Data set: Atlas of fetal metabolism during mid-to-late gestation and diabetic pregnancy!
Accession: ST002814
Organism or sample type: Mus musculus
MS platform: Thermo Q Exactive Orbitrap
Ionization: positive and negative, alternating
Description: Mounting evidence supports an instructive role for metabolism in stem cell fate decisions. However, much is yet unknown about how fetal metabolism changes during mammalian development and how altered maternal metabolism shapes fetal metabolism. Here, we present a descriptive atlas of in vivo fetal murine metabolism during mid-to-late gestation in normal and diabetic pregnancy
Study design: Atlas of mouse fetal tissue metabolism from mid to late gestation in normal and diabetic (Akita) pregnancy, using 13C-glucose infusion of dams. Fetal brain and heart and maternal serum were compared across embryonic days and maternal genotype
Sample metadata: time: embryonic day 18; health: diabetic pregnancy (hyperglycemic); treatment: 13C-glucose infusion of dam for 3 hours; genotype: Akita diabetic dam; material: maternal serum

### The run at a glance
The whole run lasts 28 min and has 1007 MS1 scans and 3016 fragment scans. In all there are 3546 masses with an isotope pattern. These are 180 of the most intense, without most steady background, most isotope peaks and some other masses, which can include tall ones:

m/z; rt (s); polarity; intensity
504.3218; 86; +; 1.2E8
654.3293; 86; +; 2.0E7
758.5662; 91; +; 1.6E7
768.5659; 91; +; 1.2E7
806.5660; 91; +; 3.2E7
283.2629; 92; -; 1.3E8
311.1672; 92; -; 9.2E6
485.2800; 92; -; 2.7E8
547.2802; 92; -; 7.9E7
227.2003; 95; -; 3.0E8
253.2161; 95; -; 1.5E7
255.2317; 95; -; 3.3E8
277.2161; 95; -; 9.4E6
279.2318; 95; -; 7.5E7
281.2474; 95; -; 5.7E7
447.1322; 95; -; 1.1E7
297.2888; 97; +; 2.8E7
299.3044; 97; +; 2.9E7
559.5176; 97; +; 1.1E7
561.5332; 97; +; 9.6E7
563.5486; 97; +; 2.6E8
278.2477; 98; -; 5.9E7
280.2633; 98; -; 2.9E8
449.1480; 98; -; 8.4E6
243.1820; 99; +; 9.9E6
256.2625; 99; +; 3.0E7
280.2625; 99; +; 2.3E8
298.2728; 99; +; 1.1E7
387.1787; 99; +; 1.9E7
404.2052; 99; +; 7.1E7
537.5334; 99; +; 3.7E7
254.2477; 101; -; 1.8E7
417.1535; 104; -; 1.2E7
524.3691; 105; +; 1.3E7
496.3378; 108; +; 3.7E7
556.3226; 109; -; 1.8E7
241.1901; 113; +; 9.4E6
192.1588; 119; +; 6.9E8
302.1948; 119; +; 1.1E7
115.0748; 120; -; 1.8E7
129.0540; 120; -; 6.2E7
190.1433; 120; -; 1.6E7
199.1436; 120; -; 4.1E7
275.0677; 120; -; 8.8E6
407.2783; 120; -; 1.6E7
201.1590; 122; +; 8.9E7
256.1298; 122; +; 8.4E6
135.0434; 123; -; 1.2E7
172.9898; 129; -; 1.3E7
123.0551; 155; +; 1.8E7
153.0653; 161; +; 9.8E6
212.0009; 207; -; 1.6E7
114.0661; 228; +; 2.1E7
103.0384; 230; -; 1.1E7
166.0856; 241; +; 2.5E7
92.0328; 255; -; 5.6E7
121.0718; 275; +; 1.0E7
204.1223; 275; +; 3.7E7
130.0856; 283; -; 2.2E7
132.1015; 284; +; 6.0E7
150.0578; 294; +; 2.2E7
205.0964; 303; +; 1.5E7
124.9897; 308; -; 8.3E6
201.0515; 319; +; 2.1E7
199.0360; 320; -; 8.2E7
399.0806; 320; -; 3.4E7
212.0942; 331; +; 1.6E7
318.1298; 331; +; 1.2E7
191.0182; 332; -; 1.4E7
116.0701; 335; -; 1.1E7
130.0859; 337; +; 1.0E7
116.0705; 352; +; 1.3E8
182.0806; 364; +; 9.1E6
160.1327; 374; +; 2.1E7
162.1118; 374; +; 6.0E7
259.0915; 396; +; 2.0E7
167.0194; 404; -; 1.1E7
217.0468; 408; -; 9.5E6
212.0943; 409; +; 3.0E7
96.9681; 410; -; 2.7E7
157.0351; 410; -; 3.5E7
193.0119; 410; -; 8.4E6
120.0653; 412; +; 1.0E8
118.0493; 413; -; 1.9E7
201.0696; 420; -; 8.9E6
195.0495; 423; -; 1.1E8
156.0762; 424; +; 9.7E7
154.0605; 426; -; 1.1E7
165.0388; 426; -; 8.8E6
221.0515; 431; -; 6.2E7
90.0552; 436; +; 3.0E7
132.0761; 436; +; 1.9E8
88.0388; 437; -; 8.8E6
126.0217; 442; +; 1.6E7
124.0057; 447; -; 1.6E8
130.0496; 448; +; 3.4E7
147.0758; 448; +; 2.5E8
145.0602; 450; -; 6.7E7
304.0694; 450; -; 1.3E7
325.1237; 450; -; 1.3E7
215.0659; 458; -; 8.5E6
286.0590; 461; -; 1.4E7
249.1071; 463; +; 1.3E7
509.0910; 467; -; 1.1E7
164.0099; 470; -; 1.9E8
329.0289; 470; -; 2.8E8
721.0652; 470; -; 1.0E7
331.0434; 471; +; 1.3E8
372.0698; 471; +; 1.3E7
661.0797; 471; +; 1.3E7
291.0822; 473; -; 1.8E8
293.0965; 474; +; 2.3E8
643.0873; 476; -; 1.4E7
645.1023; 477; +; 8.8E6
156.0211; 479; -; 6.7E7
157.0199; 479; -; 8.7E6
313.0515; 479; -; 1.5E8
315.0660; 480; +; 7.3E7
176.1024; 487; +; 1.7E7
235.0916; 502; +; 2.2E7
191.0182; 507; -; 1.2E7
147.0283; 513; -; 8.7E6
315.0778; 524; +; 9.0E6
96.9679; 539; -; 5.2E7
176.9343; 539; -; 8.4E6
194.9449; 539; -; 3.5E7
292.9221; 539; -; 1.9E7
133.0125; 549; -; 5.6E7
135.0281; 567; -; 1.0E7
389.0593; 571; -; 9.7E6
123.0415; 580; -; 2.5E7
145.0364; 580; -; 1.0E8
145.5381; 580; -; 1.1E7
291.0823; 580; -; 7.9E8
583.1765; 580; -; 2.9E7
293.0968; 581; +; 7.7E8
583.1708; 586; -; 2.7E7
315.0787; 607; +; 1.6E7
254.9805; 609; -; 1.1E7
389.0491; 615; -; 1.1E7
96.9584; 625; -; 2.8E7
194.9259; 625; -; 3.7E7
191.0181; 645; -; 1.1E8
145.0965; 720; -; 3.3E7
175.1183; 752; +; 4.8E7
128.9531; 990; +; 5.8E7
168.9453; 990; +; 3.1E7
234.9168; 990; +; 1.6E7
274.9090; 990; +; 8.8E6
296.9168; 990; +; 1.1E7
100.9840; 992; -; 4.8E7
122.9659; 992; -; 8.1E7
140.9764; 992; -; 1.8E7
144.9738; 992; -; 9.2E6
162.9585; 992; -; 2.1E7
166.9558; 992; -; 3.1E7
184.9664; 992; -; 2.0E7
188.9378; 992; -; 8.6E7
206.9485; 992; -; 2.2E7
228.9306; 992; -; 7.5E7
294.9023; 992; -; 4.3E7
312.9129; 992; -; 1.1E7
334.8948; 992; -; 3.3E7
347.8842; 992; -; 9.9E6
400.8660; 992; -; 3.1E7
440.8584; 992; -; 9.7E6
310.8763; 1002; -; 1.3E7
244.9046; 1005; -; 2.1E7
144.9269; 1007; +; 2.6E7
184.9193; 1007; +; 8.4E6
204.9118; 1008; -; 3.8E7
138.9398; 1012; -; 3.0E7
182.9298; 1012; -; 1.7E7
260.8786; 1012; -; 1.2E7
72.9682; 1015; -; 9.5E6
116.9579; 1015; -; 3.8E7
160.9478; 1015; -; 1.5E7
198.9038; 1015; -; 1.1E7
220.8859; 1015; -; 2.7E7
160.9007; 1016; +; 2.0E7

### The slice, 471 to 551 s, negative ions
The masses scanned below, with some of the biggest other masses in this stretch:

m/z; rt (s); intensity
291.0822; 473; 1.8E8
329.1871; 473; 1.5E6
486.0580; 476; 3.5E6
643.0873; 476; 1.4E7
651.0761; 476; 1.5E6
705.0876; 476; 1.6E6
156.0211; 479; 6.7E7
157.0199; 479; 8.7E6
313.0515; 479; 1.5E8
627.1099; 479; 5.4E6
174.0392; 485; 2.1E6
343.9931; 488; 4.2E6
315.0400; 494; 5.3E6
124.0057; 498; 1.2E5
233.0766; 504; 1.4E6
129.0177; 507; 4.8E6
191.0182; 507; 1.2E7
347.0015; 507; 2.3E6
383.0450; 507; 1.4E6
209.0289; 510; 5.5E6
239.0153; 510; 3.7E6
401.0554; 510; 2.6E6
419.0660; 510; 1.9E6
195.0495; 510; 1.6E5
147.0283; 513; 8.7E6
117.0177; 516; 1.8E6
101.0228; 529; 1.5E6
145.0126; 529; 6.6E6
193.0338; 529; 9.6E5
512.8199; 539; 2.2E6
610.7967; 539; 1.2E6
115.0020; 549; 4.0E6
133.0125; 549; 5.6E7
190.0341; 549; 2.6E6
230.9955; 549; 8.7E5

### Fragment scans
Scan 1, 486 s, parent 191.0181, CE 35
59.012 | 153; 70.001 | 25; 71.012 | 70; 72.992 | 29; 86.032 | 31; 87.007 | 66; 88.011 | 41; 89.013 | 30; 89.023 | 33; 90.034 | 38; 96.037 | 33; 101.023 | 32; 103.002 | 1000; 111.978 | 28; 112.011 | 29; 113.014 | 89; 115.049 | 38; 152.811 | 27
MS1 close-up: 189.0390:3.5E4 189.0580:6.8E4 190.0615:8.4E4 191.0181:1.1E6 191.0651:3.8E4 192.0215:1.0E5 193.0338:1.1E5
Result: Likely formula C6H8O7 ([M-H]-, ion C6H7O7-). Much of the strong signal is not assigned to this ion.

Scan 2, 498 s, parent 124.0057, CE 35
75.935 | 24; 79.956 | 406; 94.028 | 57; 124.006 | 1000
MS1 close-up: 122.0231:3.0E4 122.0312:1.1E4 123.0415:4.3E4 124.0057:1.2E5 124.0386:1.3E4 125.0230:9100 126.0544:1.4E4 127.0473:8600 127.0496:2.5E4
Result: Likely inorganic or metal-containing ion. A better scan would help confirm this.

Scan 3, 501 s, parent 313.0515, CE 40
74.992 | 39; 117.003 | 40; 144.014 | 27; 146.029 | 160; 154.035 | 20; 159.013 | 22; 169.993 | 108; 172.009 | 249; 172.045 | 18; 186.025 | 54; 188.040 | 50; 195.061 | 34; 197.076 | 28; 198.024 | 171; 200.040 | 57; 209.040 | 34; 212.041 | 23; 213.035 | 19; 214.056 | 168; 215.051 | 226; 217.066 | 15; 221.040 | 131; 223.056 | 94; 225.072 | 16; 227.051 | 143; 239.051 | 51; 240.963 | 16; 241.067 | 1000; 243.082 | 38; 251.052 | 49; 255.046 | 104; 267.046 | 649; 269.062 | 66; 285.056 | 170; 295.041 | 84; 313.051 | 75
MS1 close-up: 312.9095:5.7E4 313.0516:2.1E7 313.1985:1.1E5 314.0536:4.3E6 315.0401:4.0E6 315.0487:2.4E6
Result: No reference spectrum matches. Tentative formulas, best first: C8H13N2O11- 0.89. If C8H13N2O11-: fragment formulas: 295.041 C8H11N2O10-, 285.056 C7H13N2O10-, 269.062 C7H13N2O9-, 267.046 C7H11N2O9-, 255.046 C6H11N2O9-, 251.052 C7H11N2O8-, 241.067 C6H13N2O8-, 239.051 C6H11N2O8-, 227.051 C5H11N2O8-, 223.056 C6H11N2O7-, 221.040 C6H9N2O7-, 215.051 C4H11N2O8-, 214.056 C5H12NO8-, 200.040 C4H10NO8-, 198.024 C4H8NO8-, 188.040 C3H10NO8-, 186.025 C3H8NO8-, 169.993 C2H4NO8-. Mass differences fit CO to 285.056, CH2O2 to 267.046, C3H2O3 to 227.051.

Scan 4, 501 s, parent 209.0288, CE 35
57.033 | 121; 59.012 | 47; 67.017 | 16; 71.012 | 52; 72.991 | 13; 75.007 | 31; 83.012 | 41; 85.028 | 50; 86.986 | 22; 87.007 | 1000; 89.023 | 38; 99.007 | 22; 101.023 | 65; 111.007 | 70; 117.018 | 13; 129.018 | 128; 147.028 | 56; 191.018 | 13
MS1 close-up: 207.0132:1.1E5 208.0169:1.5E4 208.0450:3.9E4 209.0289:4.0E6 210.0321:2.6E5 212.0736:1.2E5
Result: Ion formula C6H9O8-; adduct and structure open. Much of the strong signal is not assigned to this ion.

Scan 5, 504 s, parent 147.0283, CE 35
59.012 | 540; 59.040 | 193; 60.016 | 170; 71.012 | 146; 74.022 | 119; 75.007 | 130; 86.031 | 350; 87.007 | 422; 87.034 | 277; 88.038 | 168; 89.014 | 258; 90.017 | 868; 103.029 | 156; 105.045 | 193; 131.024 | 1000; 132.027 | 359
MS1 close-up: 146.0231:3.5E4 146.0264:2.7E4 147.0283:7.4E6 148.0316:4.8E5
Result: Ion formula C5H7O5-; adduct and structure open. A better scan would help confirm this. Much of the strong signal is not assigned to this ion.

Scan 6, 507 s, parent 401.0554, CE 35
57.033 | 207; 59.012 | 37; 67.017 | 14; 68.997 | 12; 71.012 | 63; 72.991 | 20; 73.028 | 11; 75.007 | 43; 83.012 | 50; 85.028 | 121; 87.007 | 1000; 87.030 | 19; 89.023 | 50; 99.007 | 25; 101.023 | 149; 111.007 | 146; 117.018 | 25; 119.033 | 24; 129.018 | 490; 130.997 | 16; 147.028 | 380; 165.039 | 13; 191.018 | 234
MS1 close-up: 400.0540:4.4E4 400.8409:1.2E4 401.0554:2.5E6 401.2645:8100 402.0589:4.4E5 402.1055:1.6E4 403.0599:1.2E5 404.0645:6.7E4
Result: Ion formula C12H17O15-; adduct and structure open. This ion alone may not settle the call. Much of the strong signal is not assigned to this ion.

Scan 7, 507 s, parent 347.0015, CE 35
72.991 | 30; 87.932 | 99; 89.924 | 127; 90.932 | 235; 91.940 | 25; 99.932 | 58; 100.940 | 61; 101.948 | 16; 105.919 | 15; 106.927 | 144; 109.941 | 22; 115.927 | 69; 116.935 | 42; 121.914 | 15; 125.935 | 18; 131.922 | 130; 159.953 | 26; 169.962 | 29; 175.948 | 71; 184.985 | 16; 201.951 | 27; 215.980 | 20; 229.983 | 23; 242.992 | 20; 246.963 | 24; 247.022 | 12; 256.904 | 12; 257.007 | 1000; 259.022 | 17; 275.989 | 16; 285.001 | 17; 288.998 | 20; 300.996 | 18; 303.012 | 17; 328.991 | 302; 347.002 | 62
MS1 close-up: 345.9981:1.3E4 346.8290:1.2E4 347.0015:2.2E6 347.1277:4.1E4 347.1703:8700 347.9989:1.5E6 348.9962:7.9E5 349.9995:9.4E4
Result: Likely inorganic or metal-containing ion.

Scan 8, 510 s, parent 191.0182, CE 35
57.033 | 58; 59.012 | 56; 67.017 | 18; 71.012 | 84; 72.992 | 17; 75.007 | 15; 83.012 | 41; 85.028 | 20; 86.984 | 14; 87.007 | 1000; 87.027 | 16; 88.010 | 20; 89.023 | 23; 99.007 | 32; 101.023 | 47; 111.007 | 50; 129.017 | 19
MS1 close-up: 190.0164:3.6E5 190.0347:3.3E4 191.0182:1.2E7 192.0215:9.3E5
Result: Elutes with scan 4, and the two masses fit one molecule, C6H10O8, as [M-H]- there and [M-H-H2O]- here. That would make the ion C6H7O7-.

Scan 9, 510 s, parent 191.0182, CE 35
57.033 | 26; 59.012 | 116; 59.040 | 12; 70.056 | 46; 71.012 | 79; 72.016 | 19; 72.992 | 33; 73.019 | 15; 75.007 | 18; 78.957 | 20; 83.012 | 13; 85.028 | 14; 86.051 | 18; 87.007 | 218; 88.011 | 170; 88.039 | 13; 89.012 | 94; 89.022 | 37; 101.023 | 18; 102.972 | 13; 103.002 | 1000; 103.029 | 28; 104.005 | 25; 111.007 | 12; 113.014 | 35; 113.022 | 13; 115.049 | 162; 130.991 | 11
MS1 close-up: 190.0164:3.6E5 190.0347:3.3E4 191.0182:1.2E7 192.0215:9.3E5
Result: Elutes with scan 4, and the two masses fit one molecule, C6H10O8, as [M-H]- there and [M-H-H2O]- here. That would make the ion C6H7O7-.

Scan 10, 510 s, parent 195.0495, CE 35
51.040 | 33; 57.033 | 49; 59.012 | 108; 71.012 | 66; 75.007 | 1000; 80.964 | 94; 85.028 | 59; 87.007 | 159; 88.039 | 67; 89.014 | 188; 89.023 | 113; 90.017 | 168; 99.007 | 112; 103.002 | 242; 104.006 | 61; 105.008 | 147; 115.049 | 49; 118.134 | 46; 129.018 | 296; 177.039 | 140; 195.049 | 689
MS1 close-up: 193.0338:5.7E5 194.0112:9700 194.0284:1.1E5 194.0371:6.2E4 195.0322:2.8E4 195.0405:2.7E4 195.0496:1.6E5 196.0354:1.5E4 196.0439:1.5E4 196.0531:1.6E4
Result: Ion formula C6H11O7-; adduct and structure open. A better scan would help confirm this. Much of the strong signal is not assigned to this ion.

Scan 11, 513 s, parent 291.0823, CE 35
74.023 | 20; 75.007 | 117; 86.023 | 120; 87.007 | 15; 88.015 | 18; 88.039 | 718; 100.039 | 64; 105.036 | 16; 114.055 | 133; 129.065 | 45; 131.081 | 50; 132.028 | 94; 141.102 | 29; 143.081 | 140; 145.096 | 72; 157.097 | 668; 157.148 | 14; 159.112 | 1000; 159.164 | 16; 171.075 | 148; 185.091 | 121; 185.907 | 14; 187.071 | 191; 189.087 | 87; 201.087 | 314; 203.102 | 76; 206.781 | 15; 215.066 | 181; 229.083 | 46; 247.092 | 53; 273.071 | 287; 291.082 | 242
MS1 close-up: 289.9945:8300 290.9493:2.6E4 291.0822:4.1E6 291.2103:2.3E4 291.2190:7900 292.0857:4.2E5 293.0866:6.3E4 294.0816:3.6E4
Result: Best structure, with high confidence: EDTA, O=C(O)CN(CCN(CC(=O)O)CC(=O)O)CC(=O)O (C10H16N2O8, [M-H]-).

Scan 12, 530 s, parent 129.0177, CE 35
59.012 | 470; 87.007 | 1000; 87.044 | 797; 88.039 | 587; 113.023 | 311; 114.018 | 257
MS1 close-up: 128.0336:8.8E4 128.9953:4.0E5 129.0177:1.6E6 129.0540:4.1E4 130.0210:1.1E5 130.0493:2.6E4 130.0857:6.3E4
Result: Ion formula probably C5H5O4-. Much of the strong signal is not assigned to this ion.

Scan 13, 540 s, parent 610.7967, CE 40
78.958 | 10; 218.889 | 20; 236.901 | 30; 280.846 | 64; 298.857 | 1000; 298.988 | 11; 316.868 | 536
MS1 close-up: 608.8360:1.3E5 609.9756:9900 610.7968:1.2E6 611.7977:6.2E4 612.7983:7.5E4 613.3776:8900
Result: Likely inorganic or metal-containing ion.

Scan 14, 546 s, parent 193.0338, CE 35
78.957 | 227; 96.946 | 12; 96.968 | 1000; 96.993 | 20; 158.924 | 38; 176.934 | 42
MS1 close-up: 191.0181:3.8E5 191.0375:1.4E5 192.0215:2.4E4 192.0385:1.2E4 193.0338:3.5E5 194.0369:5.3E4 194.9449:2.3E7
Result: Likely inorganic or metal-containing ion.

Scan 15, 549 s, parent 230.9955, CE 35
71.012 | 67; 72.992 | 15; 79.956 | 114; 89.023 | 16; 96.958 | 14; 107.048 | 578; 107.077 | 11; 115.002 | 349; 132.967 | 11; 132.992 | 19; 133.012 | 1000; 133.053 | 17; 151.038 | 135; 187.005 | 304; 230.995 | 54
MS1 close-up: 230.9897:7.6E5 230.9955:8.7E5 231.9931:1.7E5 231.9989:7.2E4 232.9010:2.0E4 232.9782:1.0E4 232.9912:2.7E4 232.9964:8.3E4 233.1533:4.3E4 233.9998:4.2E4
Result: Ion formula probably C8H7O6S-. The call may need more than this one scan. Much of the strong signal is not assigned to this ion.

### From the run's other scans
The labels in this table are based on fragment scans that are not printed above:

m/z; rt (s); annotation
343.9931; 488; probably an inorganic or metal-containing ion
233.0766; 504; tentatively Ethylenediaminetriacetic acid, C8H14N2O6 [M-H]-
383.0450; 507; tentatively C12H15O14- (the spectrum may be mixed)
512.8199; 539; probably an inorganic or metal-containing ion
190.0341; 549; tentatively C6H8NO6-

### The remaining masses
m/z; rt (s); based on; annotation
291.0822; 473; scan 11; likely EDTA, C10H16N2O8 [M-H]-, usually a lab contaminant
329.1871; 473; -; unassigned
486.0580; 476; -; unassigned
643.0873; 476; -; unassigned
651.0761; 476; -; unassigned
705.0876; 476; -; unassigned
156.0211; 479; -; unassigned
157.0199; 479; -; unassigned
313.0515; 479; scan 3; unassigned
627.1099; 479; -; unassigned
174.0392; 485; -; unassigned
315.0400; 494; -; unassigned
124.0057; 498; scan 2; probably an inorganic or metal-containing ion
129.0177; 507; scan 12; tentatively C5H5O4- (the spectrum may be mixed)
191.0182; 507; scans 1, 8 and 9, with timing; probably [M-H-H2O]- of the molecule that gives 209.0289 (C6H10O8)
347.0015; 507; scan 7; probably an inorganic or metal-containing ion
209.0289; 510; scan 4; probably C6H9O8- (the spectrum may be mixed), which with 191.0182 and 419.0660 fits [M-H]- of C6H10O8
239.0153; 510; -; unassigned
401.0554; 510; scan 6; probably C12H17O15- (the spectrum may be mixed)
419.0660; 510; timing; probably [2M-H]- of the molecule that gives 209.0289 (C6H10O8)
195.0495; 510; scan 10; probably C6H11O7- (the spectrum may be mixed)
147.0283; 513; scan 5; probably C5H7O5- (the spectrum may be mixed)
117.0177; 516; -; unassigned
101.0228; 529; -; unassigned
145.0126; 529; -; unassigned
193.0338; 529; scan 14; probably an inorganic or metal-containing ion
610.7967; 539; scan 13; probably an inorganic or metal-containing ion
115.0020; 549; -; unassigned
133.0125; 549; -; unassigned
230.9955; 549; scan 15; tentatively C8H7O6S- (the spectrum may be mixed)

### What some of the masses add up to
- At 510 s, 3 masses probably come from one molecule, C6H10O8: 209.0289 [M-H]-, 191.0182 [M-H-H2O]- and 419.0660 [2M-H]-.